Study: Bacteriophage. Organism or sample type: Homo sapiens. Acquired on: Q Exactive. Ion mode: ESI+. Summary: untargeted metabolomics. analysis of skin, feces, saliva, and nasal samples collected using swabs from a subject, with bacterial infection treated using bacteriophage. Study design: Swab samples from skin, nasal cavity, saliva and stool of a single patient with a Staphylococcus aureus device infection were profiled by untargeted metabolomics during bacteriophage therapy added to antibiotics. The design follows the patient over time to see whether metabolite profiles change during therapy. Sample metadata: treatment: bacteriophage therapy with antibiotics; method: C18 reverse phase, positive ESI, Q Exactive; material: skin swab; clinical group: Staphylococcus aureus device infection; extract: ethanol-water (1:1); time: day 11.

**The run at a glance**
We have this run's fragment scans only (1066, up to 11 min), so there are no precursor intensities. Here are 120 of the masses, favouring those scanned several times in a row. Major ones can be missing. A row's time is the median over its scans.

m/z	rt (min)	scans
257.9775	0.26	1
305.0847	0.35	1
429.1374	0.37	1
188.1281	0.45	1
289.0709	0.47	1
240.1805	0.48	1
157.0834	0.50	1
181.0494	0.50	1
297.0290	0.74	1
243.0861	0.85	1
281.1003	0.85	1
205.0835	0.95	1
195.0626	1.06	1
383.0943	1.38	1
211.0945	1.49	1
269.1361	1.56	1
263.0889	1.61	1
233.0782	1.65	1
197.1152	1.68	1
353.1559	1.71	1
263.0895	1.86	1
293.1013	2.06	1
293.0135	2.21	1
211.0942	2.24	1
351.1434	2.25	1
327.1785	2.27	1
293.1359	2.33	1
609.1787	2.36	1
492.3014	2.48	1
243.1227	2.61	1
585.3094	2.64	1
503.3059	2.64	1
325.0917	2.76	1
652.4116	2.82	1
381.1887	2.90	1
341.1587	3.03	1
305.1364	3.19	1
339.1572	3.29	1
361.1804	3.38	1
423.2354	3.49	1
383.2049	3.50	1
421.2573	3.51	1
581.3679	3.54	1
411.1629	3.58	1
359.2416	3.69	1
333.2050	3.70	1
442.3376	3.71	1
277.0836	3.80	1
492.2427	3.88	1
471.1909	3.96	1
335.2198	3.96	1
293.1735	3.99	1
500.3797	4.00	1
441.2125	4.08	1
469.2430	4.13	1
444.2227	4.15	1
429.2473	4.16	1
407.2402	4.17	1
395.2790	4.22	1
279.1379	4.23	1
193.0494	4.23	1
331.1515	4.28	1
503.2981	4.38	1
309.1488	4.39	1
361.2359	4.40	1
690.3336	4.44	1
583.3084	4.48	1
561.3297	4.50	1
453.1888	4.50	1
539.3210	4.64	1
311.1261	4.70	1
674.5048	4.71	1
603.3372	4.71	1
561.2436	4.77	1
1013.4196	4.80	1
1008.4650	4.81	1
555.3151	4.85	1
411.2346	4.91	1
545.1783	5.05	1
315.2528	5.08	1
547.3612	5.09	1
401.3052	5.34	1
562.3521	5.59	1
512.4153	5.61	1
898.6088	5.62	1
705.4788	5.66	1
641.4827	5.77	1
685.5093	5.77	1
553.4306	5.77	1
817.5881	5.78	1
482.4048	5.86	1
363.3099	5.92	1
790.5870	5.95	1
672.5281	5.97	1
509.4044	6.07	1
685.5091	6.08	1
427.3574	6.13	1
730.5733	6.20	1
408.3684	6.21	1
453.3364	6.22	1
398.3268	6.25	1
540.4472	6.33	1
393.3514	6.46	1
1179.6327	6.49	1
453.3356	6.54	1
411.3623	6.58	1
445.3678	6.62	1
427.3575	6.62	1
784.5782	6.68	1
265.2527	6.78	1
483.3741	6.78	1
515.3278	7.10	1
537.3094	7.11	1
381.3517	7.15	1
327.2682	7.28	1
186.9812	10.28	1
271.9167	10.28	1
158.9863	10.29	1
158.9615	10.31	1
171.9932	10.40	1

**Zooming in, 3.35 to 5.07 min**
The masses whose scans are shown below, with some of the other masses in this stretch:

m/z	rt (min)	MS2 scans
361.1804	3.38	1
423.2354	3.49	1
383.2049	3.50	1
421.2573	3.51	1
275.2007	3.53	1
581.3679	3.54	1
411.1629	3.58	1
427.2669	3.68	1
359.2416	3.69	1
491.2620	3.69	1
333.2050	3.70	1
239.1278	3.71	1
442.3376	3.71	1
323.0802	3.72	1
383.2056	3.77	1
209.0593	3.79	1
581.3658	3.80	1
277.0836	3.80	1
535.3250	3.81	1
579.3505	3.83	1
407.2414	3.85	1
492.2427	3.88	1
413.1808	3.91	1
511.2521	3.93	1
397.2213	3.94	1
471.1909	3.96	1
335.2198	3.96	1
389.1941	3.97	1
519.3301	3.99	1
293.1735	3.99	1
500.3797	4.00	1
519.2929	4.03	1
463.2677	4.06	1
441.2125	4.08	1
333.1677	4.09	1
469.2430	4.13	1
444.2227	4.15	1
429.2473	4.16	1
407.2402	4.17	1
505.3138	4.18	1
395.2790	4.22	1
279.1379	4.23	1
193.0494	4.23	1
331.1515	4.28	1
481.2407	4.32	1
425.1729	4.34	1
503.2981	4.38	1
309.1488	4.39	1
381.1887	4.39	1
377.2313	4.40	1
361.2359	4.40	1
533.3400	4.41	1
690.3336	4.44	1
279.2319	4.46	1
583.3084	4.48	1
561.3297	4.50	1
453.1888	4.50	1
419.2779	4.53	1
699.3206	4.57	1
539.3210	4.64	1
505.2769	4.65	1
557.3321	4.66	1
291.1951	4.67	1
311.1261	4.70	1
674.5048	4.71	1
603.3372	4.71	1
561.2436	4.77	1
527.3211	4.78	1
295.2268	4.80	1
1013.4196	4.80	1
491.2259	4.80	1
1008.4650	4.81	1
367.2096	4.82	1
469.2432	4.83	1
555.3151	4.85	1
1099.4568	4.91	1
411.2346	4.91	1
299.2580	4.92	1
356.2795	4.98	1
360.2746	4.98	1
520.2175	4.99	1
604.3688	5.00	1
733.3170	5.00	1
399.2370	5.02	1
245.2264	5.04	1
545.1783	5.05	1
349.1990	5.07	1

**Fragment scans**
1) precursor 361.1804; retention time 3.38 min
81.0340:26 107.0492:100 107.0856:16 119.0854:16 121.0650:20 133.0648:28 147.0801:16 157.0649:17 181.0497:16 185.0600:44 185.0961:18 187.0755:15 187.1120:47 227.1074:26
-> Formula candidates: C24H25O3+ 0.69. Assuming C24H25O3+: assigned ions: 227.1074 C15H15O2+, 187.1120 C13H15O+, 187.0755 C12H11O2+, 185.0961 C13H13O+, 185.0600 C12H9O2+, 157.0649 C11H9O+, 147.0801 C10H11O+, 133.0648 C9H9O+, 121.0650 C8H9O+, 119.0854 C9H11+, 107.0856 C8H11+, 107.0492 C7H7O+, 81.0340 C5H5O+.

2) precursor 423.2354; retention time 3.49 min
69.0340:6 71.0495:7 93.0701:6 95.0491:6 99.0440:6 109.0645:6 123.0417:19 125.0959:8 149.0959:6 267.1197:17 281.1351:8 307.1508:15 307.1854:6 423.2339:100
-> Best ion formula, uncertain: C21H36NaO7+.
Assigned peaks: 69.0340 = C4H5O+ | 71.0495 = C4H7O+ | 93.0701 = C7H9+ | 95.0491 = C6H7O+ | 99.0440 = C5H7O2+ | 109.0645 = C7H9O+ | 123.0417 = C5H8NaO2+ | 125.0959 = C8H13O+ | 149.0959 = C10H13O+ | 267.1197 = C12H20NaO5+ loss of C9H16O2 | 281.1351 = C13H22NaO5+ loss of C8H14O2 | 307.1508 = C15H24NaO5+ loss of C6H12O2 | 423.2339 = C21H36NaO7+ (precursor)

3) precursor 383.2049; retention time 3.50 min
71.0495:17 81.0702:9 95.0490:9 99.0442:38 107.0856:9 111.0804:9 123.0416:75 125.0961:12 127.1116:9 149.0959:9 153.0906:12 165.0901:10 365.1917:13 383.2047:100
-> Best ion formula, uncertain: C18H32NaO7+. This ion alone may not settle the call.
Assigned peaks: 71.0495 = C4H7O+ | 81.0702 = C6H9+ | 95.0490 = C6H7O+ | 99.0442 = C5H7O2+ | 107.0856 = C8H11+ | 111.0804 = C7H11O+ | 123.0416 = C5H8NaO2+ | 125.0961 = C8H13O+ | 127.1116 = C8H15O+ | 149.0959 = C10H13O+ | 153.0906 = C9H13O2+ | 165.0901 = C10H13O2+ | 383.2047 = C18H32NaO7+ (precursor)

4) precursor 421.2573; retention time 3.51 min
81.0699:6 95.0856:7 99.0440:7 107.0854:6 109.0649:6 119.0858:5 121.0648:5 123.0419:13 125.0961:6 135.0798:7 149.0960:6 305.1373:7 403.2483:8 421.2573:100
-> Formula candidates: C23H34N4NaO2+ 0.13. By mass alone: 149.0960 C10H13O+, 125.0961 C8H13O+, 121.0648 C8H9O+, 119.0858 C9H11+, 109.0649 C7H9O+, 107.0854 C8H11+, 99.0440 C5H7O2+, 95.0856 C7H11+, 81.0699 C6H9+.

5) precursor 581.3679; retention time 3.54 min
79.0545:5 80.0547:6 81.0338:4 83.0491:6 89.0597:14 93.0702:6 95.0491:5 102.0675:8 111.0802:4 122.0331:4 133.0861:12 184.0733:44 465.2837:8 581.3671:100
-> Formula candidates: C32H53O9+ 0.85. Top candidate: [M+H]+ of C32H52O9. Assuming C32H53O9+: peaks explained: 465.2837 C26H41O7+, 111.0802 C7H11O+, 95.0491 C6H7O+, 93.0702 C7H9+, 83.0491 C5H7O+, 81.0338 C5H5O+, 79.0545 C6H7+.

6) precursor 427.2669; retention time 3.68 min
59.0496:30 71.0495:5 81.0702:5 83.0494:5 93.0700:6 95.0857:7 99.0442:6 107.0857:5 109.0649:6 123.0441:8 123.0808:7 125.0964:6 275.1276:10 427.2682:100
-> By mass alone: 125.0964 C8H13O+, 123.0808 C8H11O+, 123.0441 C7H7O2+, 109.0649 C7H9O+, 107.0857 C8H11+, 99.0442 C5H7O2+, 95.0857 C7H11+, 93.0700 C7H9+, 83.0494 C5H7O+, 81.0702 C6H9+, 71.0495 C4H7O+, 59.0496 C3H7O+.

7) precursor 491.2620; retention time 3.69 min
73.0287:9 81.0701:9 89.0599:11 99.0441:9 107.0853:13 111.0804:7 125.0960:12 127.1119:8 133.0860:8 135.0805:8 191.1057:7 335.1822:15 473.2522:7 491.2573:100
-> Formula candidates: C25H40NaO8+ 0.19. Losses from the precursor: H2O to 473.2522. By mass alone: 135.0805 C9H11O+, 133.0860 C6H13O3+, 127.1119 C8H15O+, 125.0960 C8H13O+, 111.0804 C7H11O+, 107.0853 C8H11+, 99.0441 C5H7O2+, 89.0599 C4H9O2+, 81.0701 C6H9+, 73.0287 C3H5O2+. Possible markers: 133.0860 (polyethylene glycol unit), 89.0599 (polyethylene glycol unit).

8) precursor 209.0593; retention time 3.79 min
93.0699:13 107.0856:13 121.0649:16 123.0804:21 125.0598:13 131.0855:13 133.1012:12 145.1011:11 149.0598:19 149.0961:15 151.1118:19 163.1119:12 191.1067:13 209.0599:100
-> By mass alone: 131.0855 C10H11+, 121.0649 C8H9O+.

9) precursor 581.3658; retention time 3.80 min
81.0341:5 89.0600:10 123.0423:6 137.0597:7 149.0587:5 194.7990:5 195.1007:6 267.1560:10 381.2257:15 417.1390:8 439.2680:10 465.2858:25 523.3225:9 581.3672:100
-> By mass alone: 89.0600 C4H9O2+, 81.0341 C5H5O+. Possible markers: 89.0600 (polyethylene glycol unit).

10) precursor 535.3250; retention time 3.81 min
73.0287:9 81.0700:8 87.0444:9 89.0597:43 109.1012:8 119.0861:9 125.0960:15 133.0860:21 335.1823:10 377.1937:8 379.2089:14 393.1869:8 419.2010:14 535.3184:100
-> By mass alone: 133.0860 C6H13O3+, 125.0960 C8H13O+, 119.0861 C9H11+, 109.1012 C8H13+, 89.0597 C4H9O2+, 87.0444 C4H7O2+, 81.0700 C6H9+, 73.0287 C3H5O2+. Possible markers: 133.0860 (polyethylene glycol unit), 89.0597 (polyethylene glycol unit).

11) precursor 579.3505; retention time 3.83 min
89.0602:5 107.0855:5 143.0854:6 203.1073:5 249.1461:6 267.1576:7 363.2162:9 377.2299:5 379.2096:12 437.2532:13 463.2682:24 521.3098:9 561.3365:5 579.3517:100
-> Formula candidates: C30H52NaO9+ 0.47. By mass alone: 143.0854 C11H11+, 107.0855 C8H11+, 89.0602 C4H9O2+. Possible markers: 89.0602 (polyethylene glycol unit).

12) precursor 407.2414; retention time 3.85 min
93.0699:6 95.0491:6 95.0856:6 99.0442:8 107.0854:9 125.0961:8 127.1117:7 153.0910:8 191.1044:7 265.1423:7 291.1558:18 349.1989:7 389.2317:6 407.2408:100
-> Best ion formula, uncertain: C21H36NaO6+. This scan alone may not settle the call.
Assigned peaks: 93.0699 = C7H9+ | 95.0491 = C6H7O+ | 95.0856 = C7H11+ | 99.0442 = C5H7O2+ | 107.0854 = C8H11+ | 125.0961 = C8H13O+ | 127.1117 = C8H15O+ | 153.0910 = C9H13O2+ | 191.1044 = C10H16NaO2+ | 291.1558 = C15H24NaO4+ loss of C6H12O2 | 349.1989 = C18H30NaO5+ loss of C3H6O | 407.2408 = C21H36NaO6+ (precursor)

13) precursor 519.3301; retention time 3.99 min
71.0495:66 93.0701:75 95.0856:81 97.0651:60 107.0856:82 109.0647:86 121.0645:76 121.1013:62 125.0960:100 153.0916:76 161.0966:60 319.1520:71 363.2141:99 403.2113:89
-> Best ion formula, uncertain: C30H47O7+. This scan alone may not settle the call.
Assigned peaks: 71.0495 = C4H7O+ | 93.0701 = C7H9+ | 95.0856 = C7H11+ | 97.0651 = C6H9O+ | 107.0856 = C8H11+ | 109.0647 = C7H9O+ | 121.0645 = C8H9O+ | 121.1013 = C9H13+ | 125.0960 = C8H13O+ | 153.0916 = C9H13O2+ | 161.0966 = C11H13O+ | 403.2113 = C23H31O6+ loss of C7H16O
Structure candidates for C30H46O7 [M+H]+, most likely first: 0.21 Cucurbitacin F, CC(C)(O)C=CC(=O)C(C)(O)C1C(O)CC2(C)C3CC=C4C(CC(O)C(O)C4(C)C)C3(C)C(=O)CC12C | 0.04 Cucurbitacin R, CC(C)(O)CCC(=O)C(C)(O)C1C(O)CC2(C)C3CC=C4C(CC(O)C(=O)C4(C)C)C3(C)C(=O)CC12C | 0.75 something else

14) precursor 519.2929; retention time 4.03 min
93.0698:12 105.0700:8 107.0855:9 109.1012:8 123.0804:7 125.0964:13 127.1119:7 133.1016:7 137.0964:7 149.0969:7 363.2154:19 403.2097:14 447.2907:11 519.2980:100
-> Formula candidates: C33H43O3S+ 0.19. By mass alone: 137.0964 C9H13O+, 133.1016 C10H13+, 127.1119 C8H15O+, 125.0964 C8H13O+, 123.0804 C8H11O+, 109.1012 C8H13+, 107.0855 C8H11+, 105.0700 C8H9+, 93.0698 C7H9+.

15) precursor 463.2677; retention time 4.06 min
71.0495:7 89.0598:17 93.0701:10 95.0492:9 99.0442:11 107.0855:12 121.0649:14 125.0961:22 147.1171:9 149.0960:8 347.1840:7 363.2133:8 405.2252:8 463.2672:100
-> By mass alone: 149.0960 C10H13O+, 147.1171 C11H15+, 125.0961 C8H13O+, 121.0649 C8H9O+, 107.0855 C8H11+, 99.0442 C5H7O2+, 95.0492 C6H7O+, 93.0701 C7H9+, 89.0598 C4H9O2+, 71.0495 C4H7O+. Possible markers: 89.0598 (polyethylene glycol unit).

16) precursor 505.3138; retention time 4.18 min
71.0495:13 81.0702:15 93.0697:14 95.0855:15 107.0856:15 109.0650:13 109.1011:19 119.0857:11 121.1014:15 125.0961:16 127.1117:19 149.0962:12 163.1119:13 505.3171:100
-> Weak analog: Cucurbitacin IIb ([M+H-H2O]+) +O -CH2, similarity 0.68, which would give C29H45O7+. Formula candidates: C27H46NaO7+ 0.31. By mass alone: 163.1119 C11H15O+, 149.0962 C10H13O+, 127.1117 C8H15O+, 125.0961 C8H13O+, 121.1014 C9H13+, 119.0857 C9H11+, 109.1011 C8H13+, 109.0650 C7H9O+, 107.0856 C8H11+, 95.0855 C7H11+, 93.0697 C7H9+, 81.0702 C6H9+, 71.0495 C4H7O+.

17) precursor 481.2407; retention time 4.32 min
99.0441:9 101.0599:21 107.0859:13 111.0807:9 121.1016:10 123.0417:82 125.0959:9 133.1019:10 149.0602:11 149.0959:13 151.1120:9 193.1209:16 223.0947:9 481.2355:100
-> By mass alone: 151.1120 C10H15O+, 149.0959 C10H13O+, 125.0959 C8H13O+, 121.1016 C9H13+, 111.0807 C7H11O+, 107.0859 C8H11+, 101.0599 C5H9O2+, 99.0441 C5H7O2+.

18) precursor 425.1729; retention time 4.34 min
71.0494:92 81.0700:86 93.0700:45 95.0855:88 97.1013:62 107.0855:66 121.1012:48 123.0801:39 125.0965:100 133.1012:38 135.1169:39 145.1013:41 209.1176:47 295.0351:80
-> Formula candidates: C21H30O7P+ 0.74. Top candidate: [M+H]+ of C21H29O7P. Assuming C21H30O7P+: assigned product ions: 209.1176 C12H17O3+, 145.1013 C11H13+, 135.1169 C10H15+, 133.1012 C10H13+, 125.0965 C8H13O+, 123.0801 C8H11O+, 121.1012 C9H13+, 107.0855 C8H11+, 97.1013 C7H13+, 95.0855 C7H11+, 93.0700 C7H9+, 81.0700 C6H9+, 71.0494 C4H7O+.

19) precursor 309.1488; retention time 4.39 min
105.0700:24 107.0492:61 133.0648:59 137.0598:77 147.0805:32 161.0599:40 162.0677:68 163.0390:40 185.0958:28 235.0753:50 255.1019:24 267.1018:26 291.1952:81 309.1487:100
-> Best ion formula, uncertain: C20H21O3+.
Assigned peaks: 105.0700 = C8H9+ | 107.0492 = C7H7O+ | 133.0648 = C9H9O+ loss of C11H12O2 | 137.0598 = C8H9O2+ loss of C12H12O | 147.0805 = C10H11O+ loss of C10H10O2 | 161.0599 = C10H9O2+ loss of C10H12O | 162.0677 = C10H10O2+• | 163.0390 = C9H7O3+ loss of C11H14 | 185.0958 = C13H13O+ loss of C7H8O2 | 235.0753 = C16H11O2+ loss of C4H10O | 255.1019 = C16H15O3+ loss of C4H6 | 267.1018 = C17H15O3+ loss of C3H6 | 309.1487 = C20H21O3+ (precursor)
Structure candidates for C20H22O4 [M+H-H2O]+, most likely first: 0.10 Galeon, COc1cc2ccc1Oc1cc(ccc1O)CCC(=O)CCCC2 | 0.90 something else

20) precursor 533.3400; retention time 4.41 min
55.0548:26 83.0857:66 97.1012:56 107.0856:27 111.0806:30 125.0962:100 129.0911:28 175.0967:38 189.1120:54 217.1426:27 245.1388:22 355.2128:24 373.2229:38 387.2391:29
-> By mass alone: 129.0911 C7H13O2+, 125.0962 C8H13O+, 111.0806 C7H11O+, 107.0856 C8H11+, 97.1012 C7H13+, 83.0857 C6H11+, 55.0548 C4H7+.

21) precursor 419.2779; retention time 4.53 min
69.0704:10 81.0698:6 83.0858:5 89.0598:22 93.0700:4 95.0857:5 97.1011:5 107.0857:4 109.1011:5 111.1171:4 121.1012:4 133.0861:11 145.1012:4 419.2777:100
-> Formula candidates: C25H39O5+ 0.39. By mass alone: 145.1012 C11H13+, 133.0861 C6H13O3+, 121.1012 C9H13+, 111.1171 C8H15+, 109.1011 C8H13+, 107.0857 C8H11+, 97.1011 C7H13+, 95.0857 C7H11+, 93.0700 C7H9+, 89.0598 C4H9O2+, 83.0858 C6H11+, 81.0698 C6H9+, 69.0704 C5H9+. Possible markers: 133.0861 (polyethylene glycol unit), 89.0598 (polyethylene glycol unit).

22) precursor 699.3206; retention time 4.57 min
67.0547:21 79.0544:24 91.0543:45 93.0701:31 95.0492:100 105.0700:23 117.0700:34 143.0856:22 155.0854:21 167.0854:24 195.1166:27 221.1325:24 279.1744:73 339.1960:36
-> Best ion formula, uncertain: C34H51O15+.
Assigned peaks: 67.0547 = C5H7+ | 79.0544 = C6H7+ | 91.0543 = C7H7+ | 93.0701 = C7H9+ | 95.0492 = C6H7O+ | 105.0700 = C8H9+ | 117.0700 = C9H9+ | 143.0856 = C11H11+ | 155.0854 = C12H11+ | 167.0854 = C13H11+ | 195.1166 = C15H15+ | 221.1325 = C17H17+ | 279.1744 = C20H23O+ | 339.1960 = C22H27O3+

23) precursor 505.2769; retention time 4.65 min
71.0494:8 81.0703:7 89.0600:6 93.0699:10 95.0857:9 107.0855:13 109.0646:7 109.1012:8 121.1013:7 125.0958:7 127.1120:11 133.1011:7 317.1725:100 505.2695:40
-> Likely formula C26H42O8 ([M+Na]+, ion C26H42NaO8+).
Assigned peaks: 71.0494 = C4H7O+ | 81.0703 = C6H9+ | 89.0600 = C4H9O2+ | 93.0699 = C7H9+ | 95.0857 = C7H11+ | 107.0855 = C8H11+ | 109.0646 = C7H9O+ | 109.1012 = C8H13+ | 121.1013 = C9H13+ | 125.0958 = C8H13O+ | 127.1120 = C8H15O+ | 133.1011 = C10H13+ | 317.1725 = C17H26NaO4+ loss of C9H16O4

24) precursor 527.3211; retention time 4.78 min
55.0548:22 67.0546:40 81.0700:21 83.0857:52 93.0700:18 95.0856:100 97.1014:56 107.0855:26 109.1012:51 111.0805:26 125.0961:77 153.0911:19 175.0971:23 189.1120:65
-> Formula candidates: C28H47O9+ 0.85. Assuming C28H47O9+: fragment formulas: 189.1120 C9H17O4+, 175.0971 C8H15O4+, 153.0911 C9H13O2+, 125.0961 C8H13O+, 111.0805 C7H11O+, 109.1012 C8H13+, 107.0855 C8H11+, 97.1014 C7H13+, 95.0856 C7H11+, 93.0700 C7H9+, 83.0857 C6H11+, 81.0700 C6H9+, 67.0546 C5H7+, 55.0548 C4H7+.

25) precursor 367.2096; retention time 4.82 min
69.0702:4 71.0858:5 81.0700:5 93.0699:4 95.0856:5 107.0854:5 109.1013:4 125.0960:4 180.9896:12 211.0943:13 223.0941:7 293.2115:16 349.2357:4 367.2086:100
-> Likely formula C18H32O6 ([M+Na]+, ion C18H32NaO6+).
Assigned peaks: 69.0702 = C5H9+ | 71.0858 = C5H11+ | 81.0700 = C6H9+ | 93.0699 = C7H9+ | 95.0856 = C7H11+ | 107.0854 = C8H11+ | 109.1013 = C8H13+ | 125.0960 = C8H13O+ | 211.0943 = C9H16NaO4+ loss of C9H16O2 | 223.0941 = C10H16NaO4+ loss of C8H16O2 | 293.2115 = C18H29O3+ | 367.2086 = C18H32NaO6+ (precursor)

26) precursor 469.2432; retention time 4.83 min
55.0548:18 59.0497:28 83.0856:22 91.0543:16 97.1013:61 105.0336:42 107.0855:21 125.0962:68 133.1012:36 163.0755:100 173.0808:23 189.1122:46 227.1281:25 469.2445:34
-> Composition C24H37O9+; not identified further. Class: Benzene and substituted derivatives. This ion alone may not settle the call.
Assigned peaks: 55.0548 = C4H7+ | 59.0497 = C3H7O+ | 83.0856 = C6H11+ | 91.0543 = C7H7+ | 97.1013 = C7H13+ | 105.0336 = C7H5O+ | 107.0855 = C8H11+ | 125.0962 = C8H13O+ | 133.1012 = C10H13+ | 163.0755 = C10H11O2+ | 173.0808 = C8H13O4+ | 189.1122 = C9H17O4+ | 227.1281 = C12H19O4+ | 469.2445 = C24H37O9+ (precursor)

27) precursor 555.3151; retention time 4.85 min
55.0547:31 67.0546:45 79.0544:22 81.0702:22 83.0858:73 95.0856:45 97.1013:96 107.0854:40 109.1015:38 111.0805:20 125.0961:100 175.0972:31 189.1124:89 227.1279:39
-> Formula candidates: C29H47O10+ 0.43. By mass alone: 125.0961 C8H13O+, 111.0805 C7H11O+, 109.1015 C8H13+, 107.0854 C8H11+, 97.1013 C7H13+, 95.0856 C7H11+, 83.0858 C6H11+, 81.0702 C6H9+, 79.0544 C6H7+, 67.0546 C5H7+, 55.0547 C4H7+.

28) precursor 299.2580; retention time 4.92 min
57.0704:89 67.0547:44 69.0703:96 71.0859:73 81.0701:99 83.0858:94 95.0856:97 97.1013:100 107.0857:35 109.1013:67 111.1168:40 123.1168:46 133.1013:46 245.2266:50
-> Composition C18H35O3+; not identified further.
Assigned peaks: 57.0704 = C4H9+ | 67.0547 = C5H7+ | 69.0703 = C5H9+ | 71.0859 = C5H11+ | 81.0701 = C6H9+ | 83.0858 = C6H11+ | 95.0856 = C7H11+ | 97.1013 = C7H13+ | 107.0857 = C8H11+ | 109.1013 = C8H13+ loss of C10H22O3 | 111.1168 = C8H15+ loss of C10H20O3 | 123.1168 = C9H15+ loss of C9H20O3 | 133.1013 = C10H13+ | 245.2266 = C18H29+ loss of 3 H2O

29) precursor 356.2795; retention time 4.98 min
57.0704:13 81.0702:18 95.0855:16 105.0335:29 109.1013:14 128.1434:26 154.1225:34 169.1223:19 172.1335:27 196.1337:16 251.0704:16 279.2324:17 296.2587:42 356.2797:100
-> Composition C20H38NO4+; not identified further.
Assigned peaks: 57.0704 = C4H9+ | 81.0702 = C6H9+ | 95.0855 = C7H11+ | 105.0335 = C7H5O+ | 109.1013 = C8H13+ | 128.1434 = C8H18N+ | 154.1225 = C9H16NO+ | 169.1223 = C10H17O2+ loss of C10H21NO2 | 172.1335 = C9H18NO2+ loss of C11H20O2 | 196.1337 = C11H18NO2+ loss of C9H20O2 | 279.2324 = C18H31O2+ loss of C2H7NO2 | 296.2587 = C18H34NO2+ loss of C2H4O2 | 356.2797 = C20H38NO4+ (precursor)

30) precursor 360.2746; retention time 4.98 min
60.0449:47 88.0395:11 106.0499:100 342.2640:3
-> Likely formula C19H37NO5 ([M+H]+, ion C19H38NO5+).
Assigned peaks: 60.0449 = C2H6NO+ | 88.0395 = C3H6NO2+ | 106.0499 = C3H8NO3+
Structure candidates for C19H37NO5 [M+H]+, most likely first: 0.10 O=C(CCCCCCCCCCCCCCCO)NC(CO)C(=O)O (in silico) | 0.04 3-hydroxyhexadecanoyl serine, CCCCCCCCCCCCCC(O)CC(=O)NC(CO)C(=O)O (in silico) | 0.86 something else

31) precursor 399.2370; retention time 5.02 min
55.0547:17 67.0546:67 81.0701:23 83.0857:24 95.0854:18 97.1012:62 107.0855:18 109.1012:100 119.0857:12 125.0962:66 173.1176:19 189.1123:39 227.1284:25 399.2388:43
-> Composition C21H35O7+; not identified further. May be an in-source fragment.
Assigned peaks: 55.0547 = C4H7+ | 67.0546 = C5H7+ | 81.0701 = C6H9+ | 83.0857 = C6H11+ | 95.0854 = C7H11+ | 97.1012 = C7H13+ | 107.0855 = C8H11+ | 109.1012 = C8H13+ | 119.0857 = C9H11+ | 125.0962 = C8H13O+ | 173.1176 = C9H17O3+ | 189.1123 = C9H17O4+ | 227.1284 = C12H19O4+ loss of C9H16O3 | 399.2388 = C21H35O7+ (precursor)

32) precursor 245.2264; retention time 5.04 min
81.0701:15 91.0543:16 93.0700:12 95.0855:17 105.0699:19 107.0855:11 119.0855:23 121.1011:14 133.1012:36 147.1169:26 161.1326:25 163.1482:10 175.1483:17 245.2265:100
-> Composition C18H29+; not identified further.
Assigned peaks: 81.0701 = C6H9+ loss of C12H20 | 91.0543 = C7H7+ loss of C11H22 | 93.0700 = C7H9+ loss of C11H20 | 95.0855 = C7H11+ loss of C11H18 | 105.0699 = C8H9+ loss of C10H20 | 107.0855 = C8H11+ loss of C10H18 | 119.0855 = C9H11+ loss of C9H18 | 121.1011 = C9H13+ loss of C9H16 | 133.1012 = C10H13+ loss of C8H16 | 147.1169 = C11H15+ loss of C7H14 | 161.1326 = C12H17+ loss of C6H12 | 163.1482 = C12H19+ loss of C6H10 | 175.1483 = C13H19+ loss of C5H10 | 245.2265 = C18H29+ (precursor)

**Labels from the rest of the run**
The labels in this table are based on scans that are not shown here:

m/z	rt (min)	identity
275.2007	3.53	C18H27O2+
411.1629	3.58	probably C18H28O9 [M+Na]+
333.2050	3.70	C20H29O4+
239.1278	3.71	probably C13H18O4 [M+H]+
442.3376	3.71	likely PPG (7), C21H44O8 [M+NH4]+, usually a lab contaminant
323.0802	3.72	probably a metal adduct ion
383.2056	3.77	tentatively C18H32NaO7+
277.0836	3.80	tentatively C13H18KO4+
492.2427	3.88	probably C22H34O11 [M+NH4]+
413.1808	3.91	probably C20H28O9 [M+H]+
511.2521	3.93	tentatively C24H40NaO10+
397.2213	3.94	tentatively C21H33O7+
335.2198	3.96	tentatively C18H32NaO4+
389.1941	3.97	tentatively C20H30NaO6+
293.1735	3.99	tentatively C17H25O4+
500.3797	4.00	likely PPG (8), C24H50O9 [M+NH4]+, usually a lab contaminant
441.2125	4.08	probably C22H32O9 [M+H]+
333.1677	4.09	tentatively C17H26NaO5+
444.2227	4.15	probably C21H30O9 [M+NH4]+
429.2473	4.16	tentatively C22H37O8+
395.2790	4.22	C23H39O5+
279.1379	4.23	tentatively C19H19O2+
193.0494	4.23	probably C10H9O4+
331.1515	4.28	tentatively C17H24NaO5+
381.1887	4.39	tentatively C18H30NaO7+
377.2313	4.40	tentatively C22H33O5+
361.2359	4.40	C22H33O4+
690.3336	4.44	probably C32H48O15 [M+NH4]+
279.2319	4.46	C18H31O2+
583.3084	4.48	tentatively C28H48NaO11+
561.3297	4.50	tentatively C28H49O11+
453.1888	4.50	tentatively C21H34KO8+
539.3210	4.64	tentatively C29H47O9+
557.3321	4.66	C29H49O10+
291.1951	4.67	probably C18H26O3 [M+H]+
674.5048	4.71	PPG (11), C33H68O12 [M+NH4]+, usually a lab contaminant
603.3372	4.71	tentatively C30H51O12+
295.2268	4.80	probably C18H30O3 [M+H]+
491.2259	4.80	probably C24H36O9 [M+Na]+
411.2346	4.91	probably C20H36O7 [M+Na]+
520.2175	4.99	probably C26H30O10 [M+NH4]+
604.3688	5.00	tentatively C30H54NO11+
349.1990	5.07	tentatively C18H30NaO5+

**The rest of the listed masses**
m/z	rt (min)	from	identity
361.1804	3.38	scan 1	unknown
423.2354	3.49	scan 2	tentatively C21H36NaO7+
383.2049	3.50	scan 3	tentatively C18H32NaO7+
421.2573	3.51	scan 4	unknown
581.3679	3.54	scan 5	unknown
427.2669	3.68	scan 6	unknown
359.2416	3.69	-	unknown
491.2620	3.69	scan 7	unknown
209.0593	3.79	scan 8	unknown
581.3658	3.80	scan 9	unknown
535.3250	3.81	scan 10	unknown
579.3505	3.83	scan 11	unknown
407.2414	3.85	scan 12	tentatively C21H36NaO6+
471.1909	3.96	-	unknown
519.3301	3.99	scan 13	tentatively C30H47O7+
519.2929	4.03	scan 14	unknown
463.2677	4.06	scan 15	unknown
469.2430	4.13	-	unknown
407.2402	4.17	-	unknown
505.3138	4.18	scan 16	unknown
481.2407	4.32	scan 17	unknown
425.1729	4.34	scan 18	unknown
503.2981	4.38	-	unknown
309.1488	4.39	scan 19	tentatively C20H21O3+
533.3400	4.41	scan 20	unknown
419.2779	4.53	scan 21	unknown
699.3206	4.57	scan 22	tentatively C34H51O15+
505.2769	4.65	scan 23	probably C26H42O8 [M+Na]+
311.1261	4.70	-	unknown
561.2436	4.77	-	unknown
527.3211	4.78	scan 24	unknown
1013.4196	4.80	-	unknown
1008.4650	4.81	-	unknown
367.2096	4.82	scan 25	probably C18H32O6 [M+Na]+
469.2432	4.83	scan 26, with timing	probably [M+H]+ of the molecule that gives 491.2259 (C24H36O9)
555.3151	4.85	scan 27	unknown
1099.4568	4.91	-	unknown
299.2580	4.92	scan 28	C18H35O3+
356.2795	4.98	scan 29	C20H38NO4+
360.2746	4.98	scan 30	probably C19H37NO5 [M+H]+
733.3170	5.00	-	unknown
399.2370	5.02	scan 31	probably C21H35O7+
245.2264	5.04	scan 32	C18H29+
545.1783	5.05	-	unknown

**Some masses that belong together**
- At 4.80 min, 2 masses probably come from one molecule, C24H36O9: 491.2259 [M+Na]+ and 469.2432 [M+H]+.